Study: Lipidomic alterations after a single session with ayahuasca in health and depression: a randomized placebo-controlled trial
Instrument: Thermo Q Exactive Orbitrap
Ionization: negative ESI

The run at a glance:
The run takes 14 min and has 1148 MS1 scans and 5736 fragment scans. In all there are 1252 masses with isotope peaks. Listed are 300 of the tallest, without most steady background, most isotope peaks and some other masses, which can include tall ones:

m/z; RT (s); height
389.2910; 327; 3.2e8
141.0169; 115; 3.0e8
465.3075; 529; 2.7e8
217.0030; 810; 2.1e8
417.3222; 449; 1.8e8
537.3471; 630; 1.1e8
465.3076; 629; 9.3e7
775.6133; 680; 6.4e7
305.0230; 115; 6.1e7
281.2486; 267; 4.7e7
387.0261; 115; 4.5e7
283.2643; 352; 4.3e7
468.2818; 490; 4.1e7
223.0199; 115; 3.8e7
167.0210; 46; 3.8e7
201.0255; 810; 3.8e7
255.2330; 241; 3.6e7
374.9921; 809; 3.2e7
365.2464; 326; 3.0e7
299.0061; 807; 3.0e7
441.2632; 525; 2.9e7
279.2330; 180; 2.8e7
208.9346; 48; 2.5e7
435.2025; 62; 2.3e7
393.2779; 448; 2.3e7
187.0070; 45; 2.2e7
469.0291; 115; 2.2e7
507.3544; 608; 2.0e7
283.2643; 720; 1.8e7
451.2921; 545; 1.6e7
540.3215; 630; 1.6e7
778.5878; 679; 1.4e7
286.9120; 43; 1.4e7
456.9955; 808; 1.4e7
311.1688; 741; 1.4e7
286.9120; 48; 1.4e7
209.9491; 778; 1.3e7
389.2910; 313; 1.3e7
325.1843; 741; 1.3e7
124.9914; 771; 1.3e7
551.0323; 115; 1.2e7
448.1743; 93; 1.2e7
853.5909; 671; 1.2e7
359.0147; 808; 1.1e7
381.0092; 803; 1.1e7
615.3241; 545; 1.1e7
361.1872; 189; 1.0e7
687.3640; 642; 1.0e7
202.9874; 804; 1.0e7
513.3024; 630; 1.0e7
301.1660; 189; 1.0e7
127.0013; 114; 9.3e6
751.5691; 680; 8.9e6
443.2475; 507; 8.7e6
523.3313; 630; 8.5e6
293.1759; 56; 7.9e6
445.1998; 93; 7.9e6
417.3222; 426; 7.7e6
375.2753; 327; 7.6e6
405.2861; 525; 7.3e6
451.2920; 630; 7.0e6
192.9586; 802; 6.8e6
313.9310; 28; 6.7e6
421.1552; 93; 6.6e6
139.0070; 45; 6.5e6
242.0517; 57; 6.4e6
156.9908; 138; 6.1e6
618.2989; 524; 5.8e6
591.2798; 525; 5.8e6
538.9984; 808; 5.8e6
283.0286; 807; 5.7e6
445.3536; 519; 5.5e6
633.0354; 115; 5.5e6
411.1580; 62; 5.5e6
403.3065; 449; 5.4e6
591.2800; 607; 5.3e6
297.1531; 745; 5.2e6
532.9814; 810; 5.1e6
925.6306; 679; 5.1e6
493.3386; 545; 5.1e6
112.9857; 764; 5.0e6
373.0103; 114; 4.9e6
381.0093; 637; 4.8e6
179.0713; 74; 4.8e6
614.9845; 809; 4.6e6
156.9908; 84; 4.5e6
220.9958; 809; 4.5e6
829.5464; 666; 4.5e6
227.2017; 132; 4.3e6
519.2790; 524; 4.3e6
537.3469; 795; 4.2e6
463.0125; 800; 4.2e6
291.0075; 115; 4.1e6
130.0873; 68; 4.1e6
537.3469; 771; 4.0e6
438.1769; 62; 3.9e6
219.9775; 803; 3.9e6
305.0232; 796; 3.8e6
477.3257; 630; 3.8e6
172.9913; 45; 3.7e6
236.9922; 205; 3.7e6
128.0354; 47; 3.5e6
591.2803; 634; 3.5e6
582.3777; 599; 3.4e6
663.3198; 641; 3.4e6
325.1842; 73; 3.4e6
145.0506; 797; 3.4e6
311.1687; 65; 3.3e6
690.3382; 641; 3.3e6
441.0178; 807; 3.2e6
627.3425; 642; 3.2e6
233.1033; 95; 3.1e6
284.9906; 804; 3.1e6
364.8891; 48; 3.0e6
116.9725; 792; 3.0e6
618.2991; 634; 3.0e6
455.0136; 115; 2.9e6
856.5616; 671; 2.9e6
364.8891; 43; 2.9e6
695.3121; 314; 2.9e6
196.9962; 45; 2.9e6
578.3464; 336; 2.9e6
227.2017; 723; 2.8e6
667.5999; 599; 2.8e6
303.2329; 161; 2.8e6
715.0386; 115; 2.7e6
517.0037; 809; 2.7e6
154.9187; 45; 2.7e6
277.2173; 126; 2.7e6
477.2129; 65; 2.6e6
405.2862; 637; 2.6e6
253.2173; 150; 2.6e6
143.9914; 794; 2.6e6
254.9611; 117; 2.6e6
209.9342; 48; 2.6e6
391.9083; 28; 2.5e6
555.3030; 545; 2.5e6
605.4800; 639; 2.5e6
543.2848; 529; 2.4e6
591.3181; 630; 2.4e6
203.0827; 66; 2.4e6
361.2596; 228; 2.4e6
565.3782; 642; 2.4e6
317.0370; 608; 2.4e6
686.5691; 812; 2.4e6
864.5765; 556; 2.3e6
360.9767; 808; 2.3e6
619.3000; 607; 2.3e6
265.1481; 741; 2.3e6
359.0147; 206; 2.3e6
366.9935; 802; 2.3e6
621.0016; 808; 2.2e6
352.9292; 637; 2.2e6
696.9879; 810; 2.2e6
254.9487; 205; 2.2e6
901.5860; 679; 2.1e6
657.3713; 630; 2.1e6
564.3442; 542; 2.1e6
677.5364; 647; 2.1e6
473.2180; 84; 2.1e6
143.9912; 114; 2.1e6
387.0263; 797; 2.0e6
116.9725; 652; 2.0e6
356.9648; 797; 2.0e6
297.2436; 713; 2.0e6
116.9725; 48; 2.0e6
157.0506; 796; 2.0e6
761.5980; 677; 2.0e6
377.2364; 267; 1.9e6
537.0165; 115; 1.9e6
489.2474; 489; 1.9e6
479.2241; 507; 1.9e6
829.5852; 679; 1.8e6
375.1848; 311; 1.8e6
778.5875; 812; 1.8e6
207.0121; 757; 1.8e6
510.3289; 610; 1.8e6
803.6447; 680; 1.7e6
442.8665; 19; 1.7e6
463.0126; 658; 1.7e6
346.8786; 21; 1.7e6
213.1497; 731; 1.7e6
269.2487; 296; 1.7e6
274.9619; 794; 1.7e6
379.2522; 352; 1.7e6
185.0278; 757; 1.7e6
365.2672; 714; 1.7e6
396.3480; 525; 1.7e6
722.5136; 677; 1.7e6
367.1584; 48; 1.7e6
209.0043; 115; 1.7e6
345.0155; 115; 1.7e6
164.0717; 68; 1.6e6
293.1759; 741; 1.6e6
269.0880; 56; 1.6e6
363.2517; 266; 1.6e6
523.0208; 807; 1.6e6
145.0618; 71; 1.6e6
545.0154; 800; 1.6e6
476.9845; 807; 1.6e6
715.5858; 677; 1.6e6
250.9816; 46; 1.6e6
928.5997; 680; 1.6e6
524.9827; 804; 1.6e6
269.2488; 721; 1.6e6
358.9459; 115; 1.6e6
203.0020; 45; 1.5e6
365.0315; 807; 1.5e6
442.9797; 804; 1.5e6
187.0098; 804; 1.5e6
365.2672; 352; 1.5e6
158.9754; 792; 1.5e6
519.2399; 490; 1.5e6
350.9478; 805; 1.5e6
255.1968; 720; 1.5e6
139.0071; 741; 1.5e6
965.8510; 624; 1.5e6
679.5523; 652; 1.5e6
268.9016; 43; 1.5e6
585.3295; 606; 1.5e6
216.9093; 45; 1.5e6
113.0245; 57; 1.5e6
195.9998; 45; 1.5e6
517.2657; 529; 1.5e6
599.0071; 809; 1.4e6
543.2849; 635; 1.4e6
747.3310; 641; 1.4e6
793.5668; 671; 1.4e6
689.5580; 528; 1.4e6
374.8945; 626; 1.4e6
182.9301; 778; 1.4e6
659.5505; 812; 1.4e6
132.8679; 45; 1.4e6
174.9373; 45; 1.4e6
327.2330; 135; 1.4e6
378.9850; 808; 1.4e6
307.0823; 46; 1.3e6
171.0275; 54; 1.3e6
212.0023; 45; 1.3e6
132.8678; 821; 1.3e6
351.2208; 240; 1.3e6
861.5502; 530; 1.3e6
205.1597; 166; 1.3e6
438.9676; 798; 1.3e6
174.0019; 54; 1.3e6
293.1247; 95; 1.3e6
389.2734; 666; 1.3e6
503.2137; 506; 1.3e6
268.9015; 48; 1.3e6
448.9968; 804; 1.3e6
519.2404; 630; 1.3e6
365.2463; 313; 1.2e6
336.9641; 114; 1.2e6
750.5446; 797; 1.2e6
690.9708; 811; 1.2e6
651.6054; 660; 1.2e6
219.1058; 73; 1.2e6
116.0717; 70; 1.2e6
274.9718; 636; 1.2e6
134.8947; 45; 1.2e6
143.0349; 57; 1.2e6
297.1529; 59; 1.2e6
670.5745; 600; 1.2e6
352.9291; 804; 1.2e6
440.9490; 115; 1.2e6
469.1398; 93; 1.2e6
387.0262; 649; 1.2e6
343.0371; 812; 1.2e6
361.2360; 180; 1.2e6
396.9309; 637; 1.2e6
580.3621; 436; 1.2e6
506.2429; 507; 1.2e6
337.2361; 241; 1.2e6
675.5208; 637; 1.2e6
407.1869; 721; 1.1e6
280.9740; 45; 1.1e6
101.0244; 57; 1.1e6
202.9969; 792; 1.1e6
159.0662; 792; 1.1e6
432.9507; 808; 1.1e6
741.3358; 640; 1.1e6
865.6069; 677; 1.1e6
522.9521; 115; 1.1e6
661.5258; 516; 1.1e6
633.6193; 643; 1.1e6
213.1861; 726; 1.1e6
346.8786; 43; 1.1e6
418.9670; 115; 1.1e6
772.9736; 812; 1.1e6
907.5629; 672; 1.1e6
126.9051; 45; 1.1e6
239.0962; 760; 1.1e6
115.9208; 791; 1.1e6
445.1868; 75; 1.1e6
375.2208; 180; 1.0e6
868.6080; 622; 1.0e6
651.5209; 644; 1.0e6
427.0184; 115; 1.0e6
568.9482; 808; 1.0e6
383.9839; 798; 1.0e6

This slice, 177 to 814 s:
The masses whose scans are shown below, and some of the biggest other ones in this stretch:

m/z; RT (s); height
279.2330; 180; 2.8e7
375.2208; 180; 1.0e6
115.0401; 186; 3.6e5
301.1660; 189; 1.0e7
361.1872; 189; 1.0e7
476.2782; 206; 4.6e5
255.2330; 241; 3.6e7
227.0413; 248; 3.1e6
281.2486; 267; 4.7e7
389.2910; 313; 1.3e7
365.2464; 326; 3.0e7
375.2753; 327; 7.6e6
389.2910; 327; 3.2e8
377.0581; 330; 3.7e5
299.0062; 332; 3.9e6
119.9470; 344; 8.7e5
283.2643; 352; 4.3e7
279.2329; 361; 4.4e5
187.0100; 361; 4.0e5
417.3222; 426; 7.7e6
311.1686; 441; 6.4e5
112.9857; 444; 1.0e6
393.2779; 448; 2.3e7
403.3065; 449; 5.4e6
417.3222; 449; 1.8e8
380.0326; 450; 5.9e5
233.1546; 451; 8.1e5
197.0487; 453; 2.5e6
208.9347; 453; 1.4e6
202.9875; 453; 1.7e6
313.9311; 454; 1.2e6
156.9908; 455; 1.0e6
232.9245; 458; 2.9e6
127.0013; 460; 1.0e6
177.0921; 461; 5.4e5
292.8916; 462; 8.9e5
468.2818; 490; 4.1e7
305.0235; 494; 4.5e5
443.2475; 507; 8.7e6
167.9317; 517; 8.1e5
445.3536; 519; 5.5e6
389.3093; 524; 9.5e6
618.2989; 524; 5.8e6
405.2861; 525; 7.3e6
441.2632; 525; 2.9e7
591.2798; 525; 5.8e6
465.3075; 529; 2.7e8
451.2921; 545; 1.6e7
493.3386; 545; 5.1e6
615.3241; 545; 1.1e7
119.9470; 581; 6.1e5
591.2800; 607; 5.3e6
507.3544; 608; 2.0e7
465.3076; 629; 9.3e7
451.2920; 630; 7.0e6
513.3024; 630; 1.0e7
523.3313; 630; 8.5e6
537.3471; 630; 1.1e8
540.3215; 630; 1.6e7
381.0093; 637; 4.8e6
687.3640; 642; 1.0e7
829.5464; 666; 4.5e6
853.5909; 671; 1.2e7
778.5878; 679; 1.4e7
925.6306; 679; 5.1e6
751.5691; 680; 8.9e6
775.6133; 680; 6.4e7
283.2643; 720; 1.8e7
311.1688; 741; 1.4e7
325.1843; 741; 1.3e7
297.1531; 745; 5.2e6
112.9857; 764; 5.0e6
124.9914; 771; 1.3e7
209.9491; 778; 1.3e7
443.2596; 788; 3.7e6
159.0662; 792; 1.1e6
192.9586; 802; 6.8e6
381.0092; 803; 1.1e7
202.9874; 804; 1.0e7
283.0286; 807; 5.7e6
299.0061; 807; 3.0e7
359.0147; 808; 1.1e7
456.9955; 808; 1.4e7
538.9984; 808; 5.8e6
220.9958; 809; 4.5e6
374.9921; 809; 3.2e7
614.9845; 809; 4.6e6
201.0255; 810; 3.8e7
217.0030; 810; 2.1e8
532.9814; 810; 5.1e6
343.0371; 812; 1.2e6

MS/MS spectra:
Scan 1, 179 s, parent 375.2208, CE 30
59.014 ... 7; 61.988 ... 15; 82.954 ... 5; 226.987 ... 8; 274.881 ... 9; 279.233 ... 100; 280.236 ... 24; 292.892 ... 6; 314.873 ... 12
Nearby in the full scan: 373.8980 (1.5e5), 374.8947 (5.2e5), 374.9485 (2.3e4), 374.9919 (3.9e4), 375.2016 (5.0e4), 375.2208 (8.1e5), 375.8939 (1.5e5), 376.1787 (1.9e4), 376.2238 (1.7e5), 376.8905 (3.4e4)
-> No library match. Candidate ion formulas, none certain: C19H35O5S- 0.12. Small ions: 59.014 C2H3O2-.

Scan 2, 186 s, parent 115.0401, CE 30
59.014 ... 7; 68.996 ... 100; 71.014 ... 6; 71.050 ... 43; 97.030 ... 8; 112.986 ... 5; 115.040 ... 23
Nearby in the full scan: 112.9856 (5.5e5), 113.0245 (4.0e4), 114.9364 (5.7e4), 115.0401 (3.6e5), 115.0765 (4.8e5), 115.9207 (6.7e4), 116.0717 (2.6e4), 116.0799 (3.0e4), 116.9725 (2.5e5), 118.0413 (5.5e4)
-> C5H7O3-; most likely C5H8O3 as [M-H]-. No structure assigned. The spectrum may be mixed.

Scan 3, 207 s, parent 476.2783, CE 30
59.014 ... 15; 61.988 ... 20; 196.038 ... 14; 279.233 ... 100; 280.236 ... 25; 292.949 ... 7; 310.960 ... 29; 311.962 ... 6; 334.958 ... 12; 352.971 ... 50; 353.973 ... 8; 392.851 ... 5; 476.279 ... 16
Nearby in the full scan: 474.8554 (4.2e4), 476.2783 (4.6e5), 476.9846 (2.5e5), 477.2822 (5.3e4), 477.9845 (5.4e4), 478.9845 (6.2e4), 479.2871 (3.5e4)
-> lysophosphatidylethanolamine; LPE 18:2; C23H44NO7P; [M-H]-.
Peak assignments:
- 59.014 = C2H3O2-
- 196.038 = C5H11NO5P-
- 279.233 = C18H31O2-
- 476.279 = precursor

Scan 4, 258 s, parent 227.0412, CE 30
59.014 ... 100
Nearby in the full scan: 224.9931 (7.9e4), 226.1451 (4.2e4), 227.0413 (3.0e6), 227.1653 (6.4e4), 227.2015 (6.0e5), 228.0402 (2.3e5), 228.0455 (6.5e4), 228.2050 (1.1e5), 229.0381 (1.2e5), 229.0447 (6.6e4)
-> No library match. Candidate ion formulas, none certain: C6H11O9- 0.29; C7H15O4S2- 0.27. Small ions: 59.014 C2H3O2-.

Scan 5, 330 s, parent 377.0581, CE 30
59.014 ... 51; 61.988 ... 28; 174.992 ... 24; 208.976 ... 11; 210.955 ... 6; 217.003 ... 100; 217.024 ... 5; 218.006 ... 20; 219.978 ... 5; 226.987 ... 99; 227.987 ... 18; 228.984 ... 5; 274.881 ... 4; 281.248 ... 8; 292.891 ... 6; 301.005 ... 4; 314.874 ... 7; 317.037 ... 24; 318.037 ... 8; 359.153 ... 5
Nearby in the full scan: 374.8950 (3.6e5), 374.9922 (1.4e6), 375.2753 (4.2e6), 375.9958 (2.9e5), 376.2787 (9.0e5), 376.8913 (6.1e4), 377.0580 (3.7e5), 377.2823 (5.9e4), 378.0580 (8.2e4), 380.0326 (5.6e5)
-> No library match. No confident formula. Small ions: 59.014 C2H3O2-. The spectrum may be mixed.

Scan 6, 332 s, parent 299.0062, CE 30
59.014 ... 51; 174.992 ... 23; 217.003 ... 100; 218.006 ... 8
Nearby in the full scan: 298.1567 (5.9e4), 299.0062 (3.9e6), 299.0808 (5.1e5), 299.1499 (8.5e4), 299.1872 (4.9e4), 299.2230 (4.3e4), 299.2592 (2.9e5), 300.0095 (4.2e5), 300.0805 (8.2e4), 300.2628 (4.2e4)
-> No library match. Candidate ion formulas, none certain: C9H4FN4O7- 0.17. Small ions: 59.014 C2H3O2-.

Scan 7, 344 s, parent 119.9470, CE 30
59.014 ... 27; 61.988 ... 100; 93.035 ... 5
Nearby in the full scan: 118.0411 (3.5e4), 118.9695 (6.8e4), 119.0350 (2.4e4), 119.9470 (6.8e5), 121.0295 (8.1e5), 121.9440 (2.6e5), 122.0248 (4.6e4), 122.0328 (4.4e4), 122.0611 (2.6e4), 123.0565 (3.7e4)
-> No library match. No confident formula.

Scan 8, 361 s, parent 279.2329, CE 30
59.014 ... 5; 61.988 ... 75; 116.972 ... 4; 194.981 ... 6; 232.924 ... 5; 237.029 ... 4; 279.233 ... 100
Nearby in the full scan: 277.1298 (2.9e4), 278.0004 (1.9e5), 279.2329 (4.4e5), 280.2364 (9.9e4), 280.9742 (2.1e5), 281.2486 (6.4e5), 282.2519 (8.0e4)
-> Composition C18H31O2-; not identified further.

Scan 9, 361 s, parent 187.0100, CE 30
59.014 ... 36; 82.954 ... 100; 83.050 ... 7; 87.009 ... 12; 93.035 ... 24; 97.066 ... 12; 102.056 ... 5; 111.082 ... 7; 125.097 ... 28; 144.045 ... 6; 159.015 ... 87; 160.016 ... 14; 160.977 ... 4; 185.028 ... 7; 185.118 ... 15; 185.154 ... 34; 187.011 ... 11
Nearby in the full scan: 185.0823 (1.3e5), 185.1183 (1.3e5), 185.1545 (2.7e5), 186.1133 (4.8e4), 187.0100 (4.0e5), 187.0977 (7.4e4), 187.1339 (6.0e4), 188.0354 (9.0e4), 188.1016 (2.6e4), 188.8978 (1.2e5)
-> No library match. No confident formula. Precursor loses CO to 159.015.

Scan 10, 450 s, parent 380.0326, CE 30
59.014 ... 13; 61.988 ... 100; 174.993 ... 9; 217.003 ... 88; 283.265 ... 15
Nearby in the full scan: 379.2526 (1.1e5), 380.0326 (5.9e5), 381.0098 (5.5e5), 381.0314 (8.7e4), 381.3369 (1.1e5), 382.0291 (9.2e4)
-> Level 4: C16H9F3N3O3S-.
Peak assignments:
- 59.014 = C2H3O2-

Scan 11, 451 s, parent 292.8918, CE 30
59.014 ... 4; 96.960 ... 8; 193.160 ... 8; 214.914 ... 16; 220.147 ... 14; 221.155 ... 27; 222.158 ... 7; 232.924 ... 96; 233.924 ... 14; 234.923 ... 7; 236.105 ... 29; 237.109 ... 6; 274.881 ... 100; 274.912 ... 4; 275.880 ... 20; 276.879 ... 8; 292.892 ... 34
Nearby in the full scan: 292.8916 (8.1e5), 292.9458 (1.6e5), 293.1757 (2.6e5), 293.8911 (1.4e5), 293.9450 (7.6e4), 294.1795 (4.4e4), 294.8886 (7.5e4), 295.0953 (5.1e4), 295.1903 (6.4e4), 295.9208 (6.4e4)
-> Likely inorganic or metal-containing ion. Estimated probability 0.80.

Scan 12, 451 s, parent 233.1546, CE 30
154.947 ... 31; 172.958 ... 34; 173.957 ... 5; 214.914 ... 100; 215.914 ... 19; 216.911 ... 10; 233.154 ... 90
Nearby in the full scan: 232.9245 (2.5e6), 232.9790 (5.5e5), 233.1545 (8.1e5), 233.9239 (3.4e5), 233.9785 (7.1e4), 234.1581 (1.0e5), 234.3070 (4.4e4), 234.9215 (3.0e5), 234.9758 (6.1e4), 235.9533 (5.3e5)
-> Likely inorganic or metal-containing ion. Estimated probability 0.80. The spectrum may be mixed.

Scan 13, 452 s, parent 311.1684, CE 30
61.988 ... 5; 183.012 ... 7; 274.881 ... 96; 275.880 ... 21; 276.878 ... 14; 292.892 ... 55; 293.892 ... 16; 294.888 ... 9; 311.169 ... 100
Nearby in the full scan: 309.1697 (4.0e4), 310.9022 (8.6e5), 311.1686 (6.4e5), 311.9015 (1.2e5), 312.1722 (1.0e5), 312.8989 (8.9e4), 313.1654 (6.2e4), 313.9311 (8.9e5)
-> C17H27O3S-; most likely C17H28O3S as [M-H]-. No structure assigned. Some main peaks are unassigned, so the spectrum may be mixed. The spectrum may be mixed.

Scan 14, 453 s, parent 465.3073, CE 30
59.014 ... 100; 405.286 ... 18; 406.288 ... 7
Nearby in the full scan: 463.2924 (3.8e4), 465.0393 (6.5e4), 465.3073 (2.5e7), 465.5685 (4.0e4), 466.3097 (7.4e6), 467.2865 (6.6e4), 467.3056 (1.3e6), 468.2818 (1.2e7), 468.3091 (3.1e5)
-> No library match. No confident formula. Precursor loses C2H4O2 to 405.286. Small ions: 59.014 C2H3O2-.

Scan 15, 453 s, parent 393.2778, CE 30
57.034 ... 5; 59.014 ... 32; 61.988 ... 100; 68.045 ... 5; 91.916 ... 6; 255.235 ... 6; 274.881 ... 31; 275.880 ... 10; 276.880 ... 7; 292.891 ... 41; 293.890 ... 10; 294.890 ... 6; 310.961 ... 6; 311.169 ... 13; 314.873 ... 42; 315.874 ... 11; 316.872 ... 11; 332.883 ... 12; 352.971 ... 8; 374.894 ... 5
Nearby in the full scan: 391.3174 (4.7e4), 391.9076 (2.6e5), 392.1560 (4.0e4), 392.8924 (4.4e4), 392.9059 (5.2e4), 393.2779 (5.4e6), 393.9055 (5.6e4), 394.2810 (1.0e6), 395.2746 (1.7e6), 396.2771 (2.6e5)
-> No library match. No confident formula. Small ions: 59.014 C2H3O2-, 57.034 C3H5O-.

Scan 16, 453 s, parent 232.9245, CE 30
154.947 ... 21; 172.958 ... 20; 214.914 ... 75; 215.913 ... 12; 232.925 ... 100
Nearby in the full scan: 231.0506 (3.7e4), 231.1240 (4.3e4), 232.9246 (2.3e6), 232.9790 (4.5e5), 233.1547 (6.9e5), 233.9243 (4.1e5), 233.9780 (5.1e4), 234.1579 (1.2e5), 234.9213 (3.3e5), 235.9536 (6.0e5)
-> Likely inorganic or metal-containing ion. Estimated probability 0.80.

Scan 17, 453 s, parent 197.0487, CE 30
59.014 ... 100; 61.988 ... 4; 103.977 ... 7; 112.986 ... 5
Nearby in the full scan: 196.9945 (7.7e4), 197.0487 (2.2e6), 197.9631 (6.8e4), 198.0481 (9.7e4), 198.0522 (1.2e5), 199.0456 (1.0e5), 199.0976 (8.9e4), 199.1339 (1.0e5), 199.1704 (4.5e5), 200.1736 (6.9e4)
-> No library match. Candidate ion formulas, none certain: C6H13O5S- 0.92. Top candidate: [M-H]- of C6H14O5S. Small ions: 59.014 C2H3O2-.

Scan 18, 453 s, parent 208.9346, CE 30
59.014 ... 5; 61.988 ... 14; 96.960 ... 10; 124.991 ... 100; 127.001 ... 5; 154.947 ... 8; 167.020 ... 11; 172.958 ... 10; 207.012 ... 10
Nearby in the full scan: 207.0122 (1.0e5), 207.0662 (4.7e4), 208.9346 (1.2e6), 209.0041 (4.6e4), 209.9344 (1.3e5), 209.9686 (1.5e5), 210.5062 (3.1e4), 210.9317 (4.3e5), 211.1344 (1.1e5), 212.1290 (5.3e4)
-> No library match. Candidate ion formulas, none certain: C5H3Cl2N2OS- 0.21.

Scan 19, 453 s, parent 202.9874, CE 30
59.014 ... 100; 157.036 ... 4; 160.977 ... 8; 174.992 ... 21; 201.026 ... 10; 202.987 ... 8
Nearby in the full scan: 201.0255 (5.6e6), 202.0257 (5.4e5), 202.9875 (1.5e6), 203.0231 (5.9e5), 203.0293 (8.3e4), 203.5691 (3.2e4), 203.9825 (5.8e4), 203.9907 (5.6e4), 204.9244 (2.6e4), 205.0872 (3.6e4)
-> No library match. Candidate ion formulas, none certain: C3H9O6P2- 0.50. Precursor loses CO to 174.992. Small ions: 59.014 C2H3O2-.

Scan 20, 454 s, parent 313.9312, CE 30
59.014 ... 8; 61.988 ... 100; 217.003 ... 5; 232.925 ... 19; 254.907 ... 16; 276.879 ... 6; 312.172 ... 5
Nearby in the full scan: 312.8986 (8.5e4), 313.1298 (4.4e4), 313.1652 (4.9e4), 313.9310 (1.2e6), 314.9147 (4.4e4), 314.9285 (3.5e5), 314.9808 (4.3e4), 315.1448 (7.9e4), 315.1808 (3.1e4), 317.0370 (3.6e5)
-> Reads as salt cluster ion (C2H8NO8SNa3K-). Estimated probability 0.96.

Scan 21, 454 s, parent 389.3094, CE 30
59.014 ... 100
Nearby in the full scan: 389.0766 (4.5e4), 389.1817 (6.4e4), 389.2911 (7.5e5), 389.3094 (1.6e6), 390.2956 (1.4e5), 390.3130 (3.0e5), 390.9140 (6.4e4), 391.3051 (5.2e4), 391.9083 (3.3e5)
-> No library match. Candidate ion formulas, none certain: C22H45O3S- 0.32. Small ions: 59.014 C2H3O2-.

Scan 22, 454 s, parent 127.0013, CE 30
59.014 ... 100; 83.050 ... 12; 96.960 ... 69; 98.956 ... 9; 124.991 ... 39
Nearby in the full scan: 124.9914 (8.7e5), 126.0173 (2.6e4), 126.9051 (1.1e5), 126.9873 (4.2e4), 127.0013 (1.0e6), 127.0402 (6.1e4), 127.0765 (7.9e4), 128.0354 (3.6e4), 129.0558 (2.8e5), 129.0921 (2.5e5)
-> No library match. No confident formula. Small ions: 59.014 C2H3O2-.

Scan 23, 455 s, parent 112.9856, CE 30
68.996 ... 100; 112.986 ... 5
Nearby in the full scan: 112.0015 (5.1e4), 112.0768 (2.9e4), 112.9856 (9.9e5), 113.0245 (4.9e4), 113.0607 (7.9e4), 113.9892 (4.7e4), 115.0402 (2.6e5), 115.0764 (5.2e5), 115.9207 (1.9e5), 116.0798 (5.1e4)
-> [M-H]- of C2HF3O2; best candidate, uncertain: Trifluoroacetic acid, O=C(O)C(F)(F)F. Estimated probability 0.69. Likely class: Carboxylic acids and derivatives.
Chance of each structure for C2HF3O2 [M-H]-:
- 0.69 Trifluoroacetic acid, O=C(O)C(F)(F)F
- 0.31 none of these
Peak assignments:
- 68.996 = CF3-
- 112.986 = precursor

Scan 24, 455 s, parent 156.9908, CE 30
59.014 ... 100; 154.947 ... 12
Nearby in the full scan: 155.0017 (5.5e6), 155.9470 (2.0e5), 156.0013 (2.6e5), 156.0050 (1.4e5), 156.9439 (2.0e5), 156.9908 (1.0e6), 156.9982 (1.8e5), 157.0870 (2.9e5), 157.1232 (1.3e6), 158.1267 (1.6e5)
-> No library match. No confident formula. Precursor loses H3PO4 to 59.014. Small ions: 59.014 C2H3O2-. The spectrum may be mixed.

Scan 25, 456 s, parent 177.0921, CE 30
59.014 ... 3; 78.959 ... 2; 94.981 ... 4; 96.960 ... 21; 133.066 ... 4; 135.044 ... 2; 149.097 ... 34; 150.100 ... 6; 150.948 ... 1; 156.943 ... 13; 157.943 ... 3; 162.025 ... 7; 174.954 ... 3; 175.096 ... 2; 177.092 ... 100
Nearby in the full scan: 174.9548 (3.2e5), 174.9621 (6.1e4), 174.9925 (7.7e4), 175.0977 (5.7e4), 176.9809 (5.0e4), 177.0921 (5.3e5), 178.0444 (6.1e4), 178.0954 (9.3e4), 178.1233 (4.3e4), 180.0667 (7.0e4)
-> C11H13O2-; most likely C11H14O2 as [M-H]-. No structure assigned.

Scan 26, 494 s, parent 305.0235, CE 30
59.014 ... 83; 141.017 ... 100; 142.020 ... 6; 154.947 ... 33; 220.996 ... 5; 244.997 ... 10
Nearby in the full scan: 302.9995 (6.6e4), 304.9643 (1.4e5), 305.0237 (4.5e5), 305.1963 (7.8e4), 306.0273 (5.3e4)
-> Reads as salt cluster ion (C8H12O8Na3-). Estimated probability 0.97.

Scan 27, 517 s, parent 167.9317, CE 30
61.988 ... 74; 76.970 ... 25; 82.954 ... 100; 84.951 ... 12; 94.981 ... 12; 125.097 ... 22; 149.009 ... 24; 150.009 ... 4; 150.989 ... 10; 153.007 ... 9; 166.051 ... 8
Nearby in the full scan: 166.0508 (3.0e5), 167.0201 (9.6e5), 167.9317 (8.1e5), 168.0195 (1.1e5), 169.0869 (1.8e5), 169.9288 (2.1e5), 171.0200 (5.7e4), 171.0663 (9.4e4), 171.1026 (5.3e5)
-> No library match. No confident formula.

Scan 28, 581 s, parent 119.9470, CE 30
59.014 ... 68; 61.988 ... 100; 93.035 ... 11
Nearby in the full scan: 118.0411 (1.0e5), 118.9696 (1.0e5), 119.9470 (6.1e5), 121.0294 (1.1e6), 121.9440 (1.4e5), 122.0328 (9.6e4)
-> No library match. No confident formula.

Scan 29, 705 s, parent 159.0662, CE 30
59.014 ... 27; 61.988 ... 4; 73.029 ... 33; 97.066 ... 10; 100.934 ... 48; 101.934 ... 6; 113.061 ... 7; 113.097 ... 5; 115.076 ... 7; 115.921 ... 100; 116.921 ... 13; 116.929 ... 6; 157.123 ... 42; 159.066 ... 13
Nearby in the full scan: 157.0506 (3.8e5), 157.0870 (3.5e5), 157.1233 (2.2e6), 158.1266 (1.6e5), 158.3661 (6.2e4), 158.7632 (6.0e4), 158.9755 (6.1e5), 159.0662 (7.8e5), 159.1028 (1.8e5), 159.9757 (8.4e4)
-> Tentative composition C7H11O4-. Some main peaks are unassigned, so the spectrum may be mixed. The spectrum may be mixed.

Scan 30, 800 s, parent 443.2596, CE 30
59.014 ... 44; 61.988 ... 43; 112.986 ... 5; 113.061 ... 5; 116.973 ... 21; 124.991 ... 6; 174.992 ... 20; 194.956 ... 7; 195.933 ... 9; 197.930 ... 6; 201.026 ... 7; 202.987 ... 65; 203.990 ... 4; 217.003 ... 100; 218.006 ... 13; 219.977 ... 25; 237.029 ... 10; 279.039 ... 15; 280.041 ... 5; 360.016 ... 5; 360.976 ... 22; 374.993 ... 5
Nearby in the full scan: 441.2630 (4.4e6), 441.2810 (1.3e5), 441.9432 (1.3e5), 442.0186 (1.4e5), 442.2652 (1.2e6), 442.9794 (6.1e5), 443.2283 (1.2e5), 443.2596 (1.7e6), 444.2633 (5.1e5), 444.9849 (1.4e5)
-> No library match. No confident formula. Small ions: 113.061 C6H9O2-, 59.014 C2H3O2-.

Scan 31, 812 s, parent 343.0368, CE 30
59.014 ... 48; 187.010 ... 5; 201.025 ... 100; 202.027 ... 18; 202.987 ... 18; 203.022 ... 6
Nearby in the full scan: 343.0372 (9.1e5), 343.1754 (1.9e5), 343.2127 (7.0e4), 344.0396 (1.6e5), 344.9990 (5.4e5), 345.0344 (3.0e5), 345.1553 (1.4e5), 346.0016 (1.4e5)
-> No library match. Candidate ion formulas, none certain: C10H16ClN2O7S- 0.11. Small ions: 59.014 C2H3O2-.

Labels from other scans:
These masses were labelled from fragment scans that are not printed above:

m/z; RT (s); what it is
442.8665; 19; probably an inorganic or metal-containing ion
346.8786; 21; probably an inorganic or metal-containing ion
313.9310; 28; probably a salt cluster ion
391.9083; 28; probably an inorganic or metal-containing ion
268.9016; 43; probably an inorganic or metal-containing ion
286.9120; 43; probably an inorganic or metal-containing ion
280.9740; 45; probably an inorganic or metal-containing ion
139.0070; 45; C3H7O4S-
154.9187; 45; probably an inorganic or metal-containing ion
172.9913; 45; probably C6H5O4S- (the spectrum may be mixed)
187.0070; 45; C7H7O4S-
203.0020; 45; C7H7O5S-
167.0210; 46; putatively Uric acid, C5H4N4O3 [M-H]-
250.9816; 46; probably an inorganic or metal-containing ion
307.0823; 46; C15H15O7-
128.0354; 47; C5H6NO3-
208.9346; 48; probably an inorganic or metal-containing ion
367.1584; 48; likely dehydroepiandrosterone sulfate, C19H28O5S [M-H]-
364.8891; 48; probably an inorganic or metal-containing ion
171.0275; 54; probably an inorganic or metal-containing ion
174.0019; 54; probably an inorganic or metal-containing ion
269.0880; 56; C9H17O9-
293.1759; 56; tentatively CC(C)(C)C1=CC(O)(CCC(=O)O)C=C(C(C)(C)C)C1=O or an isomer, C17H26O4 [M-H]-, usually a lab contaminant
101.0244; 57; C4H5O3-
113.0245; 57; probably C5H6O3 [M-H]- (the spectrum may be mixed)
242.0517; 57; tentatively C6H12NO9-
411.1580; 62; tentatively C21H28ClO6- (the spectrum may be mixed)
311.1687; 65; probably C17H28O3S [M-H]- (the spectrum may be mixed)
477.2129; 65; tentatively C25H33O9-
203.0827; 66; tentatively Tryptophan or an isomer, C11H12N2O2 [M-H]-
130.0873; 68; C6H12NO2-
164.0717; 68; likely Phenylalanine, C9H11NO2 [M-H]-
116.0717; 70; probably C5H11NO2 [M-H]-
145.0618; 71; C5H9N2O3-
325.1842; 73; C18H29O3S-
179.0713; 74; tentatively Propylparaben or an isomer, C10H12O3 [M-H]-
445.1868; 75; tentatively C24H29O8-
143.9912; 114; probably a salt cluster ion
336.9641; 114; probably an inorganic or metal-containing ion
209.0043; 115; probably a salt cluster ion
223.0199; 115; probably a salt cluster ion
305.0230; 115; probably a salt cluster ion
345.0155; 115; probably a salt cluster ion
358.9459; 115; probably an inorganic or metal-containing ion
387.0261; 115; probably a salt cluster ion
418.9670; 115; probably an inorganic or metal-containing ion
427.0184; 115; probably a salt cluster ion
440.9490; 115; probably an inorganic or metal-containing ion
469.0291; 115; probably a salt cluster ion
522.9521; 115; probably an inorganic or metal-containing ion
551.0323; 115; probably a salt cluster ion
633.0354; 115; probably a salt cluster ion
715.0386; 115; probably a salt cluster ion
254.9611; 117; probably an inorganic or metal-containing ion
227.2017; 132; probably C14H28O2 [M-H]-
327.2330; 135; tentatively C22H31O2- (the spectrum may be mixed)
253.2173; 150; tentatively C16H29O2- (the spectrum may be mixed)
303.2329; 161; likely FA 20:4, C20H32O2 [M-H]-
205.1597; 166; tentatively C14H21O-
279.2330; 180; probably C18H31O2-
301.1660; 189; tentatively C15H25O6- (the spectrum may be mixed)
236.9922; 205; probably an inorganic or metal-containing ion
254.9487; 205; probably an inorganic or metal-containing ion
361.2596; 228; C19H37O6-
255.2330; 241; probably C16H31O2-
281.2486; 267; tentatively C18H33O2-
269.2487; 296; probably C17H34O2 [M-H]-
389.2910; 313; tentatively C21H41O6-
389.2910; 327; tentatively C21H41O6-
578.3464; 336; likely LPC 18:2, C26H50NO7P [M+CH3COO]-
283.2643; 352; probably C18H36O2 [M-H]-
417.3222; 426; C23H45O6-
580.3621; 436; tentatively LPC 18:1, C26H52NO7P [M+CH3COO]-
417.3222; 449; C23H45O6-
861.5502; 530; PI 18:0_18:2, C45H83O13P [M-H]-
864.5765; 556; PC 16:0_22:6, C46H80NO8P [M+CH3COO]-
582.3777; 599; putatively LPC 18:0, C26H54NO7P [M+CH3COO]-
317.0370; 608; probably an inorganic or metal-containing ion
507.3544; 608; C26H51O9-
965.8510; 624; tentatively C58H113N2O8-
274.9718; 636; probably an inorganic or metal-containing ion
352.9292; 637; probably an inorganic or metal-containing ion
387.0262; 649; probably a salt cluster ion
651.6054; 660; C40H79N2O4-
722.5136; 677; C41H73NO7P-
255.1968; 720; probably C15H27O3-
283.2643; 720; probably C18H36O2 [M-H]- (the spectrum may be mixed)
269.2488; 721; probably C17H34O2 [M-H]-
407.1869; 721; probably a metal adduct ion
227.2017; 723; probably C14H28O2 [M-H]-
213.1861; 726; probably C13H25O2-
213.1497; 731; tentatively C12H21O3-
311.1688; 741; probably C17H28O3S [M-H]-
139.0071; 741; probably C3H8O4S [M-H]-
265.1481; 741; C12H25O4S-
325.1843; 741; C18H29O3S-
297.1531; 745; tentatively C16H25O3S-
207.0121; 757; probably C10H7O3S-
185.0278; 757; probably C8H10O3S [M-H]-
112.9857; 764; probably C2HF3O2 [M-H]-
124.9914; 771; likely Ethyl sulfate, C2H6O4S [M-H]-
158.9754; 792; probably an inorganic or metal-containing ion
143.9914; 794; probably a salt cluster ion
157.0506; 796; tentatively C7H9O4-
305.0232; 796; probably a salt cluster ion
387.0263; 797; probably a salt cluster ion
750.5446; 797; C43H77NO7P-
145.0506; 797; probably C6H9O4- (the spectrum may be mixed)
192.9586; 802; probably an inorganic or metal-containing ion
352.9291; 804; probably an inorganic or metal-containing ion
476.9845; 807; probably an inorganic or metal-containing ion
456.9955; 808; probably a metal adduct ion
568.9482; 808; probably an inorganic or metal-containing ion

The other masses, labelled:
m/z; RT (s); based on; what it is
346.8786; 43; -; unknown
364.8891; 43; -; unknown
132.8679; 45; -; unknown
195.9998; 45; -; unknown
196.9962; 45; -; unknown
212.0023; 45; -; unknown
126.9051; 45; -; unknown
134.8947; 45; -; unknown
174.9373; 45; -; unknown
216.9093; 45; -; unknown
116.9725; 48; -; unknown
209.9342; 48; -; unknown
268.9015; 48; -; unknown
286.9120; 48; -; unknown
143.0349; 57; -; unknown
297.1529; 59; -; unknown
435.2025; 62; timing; probably [M+CH3COO]- of the molecule that gives 411.1580 (tentatively C21H28O6)
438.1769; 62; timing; probably [M+NO3]- of the molecule that gives 411.1580 (tentatively C21H28O6)
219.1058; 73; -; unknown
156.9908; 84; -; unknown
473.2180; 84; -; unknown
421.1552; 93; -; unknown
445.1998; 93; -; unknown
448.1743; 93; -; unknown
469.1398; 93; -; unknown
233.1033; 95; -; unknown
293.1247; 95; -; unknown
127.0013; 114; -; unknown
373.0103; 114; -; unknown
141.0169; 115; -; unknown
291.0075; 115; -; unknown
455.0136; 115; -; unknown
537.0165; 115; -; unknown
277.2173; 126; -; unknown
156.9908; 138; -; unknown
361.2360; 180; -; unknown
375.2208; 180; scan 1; unknown
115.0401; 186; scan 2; probably C5H8O3 [M-H]- (the spectrum may be mixed)
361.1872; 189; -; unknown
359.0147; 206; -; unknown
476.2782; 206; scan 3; LPE 18:2, C23H44NO7P [M-H]-
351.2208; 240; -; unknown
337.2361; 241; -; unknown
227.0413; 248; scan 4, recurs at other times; unknown (perhaps background, or a peak's tail)
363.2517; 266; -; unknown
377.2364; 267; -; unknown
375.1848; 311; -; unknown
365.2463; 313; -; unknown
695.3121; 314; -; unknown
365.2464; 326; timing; probably [M+Cl]- of the molecule that gives 389.2910 (tentatively C19H38O4)
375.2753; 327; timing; probably [M+HCOO]- of the molecule that gives 389.2910 (tentatively C19H38O4)
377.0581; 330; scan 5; unknown
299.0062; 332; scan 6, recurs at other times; unknown (perhaps background, or a peak's tail)
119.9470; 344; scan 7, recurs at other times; unknown (perhaps background, or a peak's tail)
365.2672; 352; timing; probably [M-H+CH3COONa]- of the molecule that gives 283.2643 (C18H36O2)
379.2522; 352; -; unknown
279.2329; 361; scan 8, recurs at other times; probably C18H31O2- (perhaps background, or a peak's tail)
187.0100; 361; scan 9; unknown
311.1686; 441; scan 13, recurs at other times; probably C17H28O3S [M-H]- (the spectrum may be mixed) (perhaps background, or a peak's tail)
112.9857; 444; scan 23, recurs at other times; tentatively Trifluoroacetic acid, C2HF3O2 [M-H]-, usually a lab contaminant (perhaps background, or a peak's tail)
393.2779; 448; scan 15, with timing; probably [M+Cl]- of the molecule that gives 417.3222 (C21H42O4)
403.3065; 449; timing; probably [M+HCOO]- of the molecule that gives 417.3222 (C21H42O4)
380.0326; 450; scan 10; C16H9F3N3O3S-
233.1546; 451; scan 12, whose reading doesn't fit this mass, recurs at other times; unknown (perhaps background, or a peak's tail)
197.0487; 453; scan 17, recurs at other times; unknown (perhaps background, or a peak's tail)
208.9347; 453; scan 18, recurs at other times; unknown (perhaps background, or a peak's tail)
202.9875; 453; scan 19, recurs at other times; unknown (perhaps background, or a peak's tail)
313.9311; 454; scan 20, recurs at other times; probably a salt cluster ion (perhaps background, or a peak's tail)
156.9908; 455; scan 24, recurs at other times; unknown (perhaps background, or a peak's tail)
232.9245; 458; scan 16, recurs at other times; probably an inorganic or metal-containing ion (perhaps background, or a peak's tail)
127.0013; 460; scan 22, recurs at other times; unknown (perhaps background, or a peak's tail)
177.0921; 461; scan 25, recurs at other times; probably C11H14O2 [M-H]- (perhaps background, or a peak's tail)
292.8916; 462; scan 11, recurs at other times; probably an inorganic or metal-containing ion (perhaps background, or a peak's tail)
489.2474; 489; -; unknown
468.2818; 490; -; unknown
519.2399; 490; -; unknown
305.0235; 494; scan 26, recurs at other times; probably a salt cluster ion (perhaps background, or a peak's tail)
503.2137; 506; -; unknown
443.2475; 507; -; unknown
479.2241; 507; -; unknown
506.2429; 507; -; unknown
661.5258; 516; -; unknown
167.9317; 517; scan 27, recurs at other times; unknown (perhaps background, or a peak's tail)
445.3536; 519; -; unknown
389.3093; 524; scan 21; unknown
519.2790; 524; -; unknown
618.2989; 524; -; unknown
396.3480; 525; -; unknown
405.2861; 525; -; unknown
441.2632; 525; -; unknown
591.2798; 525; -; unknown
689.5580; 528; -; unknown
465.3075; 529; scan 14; unknown
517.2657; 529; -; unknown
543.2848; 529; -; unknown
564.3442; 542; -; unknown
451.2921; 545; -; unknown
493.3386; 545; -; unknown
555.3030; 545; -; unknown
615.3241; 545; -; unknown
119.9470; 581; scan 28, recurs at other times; unknown (perhaps background, or a peak's tail)
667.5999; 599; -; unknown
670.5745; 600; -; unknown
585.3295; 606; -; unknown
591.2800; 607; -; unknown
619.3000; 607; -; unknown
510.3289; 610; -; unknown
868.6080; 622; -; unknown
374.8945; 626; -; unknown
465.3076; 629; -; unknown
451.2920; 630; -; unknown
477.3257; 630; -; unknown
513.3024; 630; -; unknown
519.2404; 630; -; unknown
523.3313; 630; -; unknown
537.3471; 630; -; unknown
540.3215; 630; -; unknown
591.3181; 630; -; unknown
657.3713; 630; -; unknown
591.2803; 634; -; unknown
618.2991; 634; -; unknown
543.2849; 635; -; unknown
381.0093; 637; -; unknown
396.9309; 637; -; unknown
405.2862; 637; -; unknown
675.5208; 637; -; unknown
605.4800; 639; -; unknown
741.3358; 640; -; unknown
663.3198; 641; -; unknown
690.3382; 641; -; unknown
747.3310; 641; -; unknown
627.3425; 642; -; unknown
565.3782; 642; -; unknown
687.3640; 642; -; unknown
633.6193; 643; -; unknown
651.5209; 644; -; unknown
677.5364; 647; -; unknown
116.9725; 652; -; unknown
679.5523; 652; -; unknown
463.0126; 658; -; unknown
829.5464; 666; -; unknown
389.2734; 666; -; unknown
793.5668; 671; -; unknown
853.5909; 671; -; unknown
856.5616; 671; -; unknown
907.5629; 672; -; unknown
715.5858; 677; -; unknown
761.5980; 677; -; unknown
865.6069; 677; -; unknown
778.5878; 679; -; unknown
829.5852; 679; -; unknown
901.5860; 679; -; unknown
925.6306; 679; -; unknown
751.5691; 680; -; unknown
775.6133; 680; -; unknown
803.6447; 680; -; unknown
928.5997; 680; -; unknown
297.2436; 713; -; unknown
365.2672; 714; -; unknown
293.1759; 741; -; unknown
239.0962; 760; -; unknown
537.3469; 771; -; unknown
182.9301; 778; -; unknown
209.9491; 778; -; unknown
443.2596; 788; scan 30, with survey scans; probably an isotope peak of 441.2631
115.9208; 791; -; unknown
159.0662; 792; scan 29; tentatively C7H11O4- (the spectrum may be mixed)
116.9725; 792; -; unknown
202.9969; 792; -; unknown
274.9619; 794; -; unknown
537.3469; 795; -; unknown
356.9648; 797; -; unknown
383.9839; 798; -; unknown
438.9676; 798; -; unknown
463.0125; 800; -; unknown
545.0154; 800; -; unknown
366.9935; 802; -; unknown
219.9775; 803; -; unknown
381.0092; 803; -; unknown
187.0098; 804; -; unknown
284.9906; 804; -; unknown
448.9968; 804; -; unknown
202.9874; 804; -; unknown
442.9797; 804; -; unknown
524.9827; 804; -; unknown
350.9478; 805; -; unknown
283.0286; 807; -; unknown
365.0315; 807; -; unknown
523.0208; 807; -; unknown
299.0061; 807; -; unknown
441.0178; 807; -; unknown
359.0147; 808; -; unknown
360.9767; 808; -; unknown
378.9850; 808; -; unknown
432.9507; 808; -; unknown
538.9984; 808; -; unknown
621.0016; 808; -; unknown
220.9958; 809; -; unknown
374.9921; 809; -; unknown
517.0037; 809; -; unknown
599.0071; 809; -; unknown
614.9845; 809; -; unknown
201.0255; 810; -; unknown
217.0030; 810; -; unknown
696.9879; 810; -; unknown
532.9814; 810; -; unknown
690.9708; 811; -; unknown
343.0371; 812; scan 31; unknown
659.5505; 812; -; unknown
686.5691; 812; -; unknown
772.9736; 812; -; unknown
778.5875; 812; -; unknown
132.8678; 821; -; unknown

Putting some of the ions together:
- At 62 s, 3 masses probably come from one molecule, C21H28O6: 411.1580 [M+Cl]-, 435.2025 [M+CH3COO]- and 438.1769 [M+NO3]-.
- At 327 s, 3 masses probably come from one molecule, C19H38O4: 389.2910 [M+CH3COO]-, 375.2753 [M+HCOO]- and 365.2464 [M+Cl]-.
- At 352 s, 2 masses probably come from one molecule, C18H36O2: 283.2643 [M-H]- and 365.2672 [M-H+CH3COONa]-.
- At 449 s, 3 masses probably come from one molecule, C21H42O4: 417.3222 [M+CH3COO]-, 403.3065 [M+HCOO]- and 393.2779 [M+Cl]-.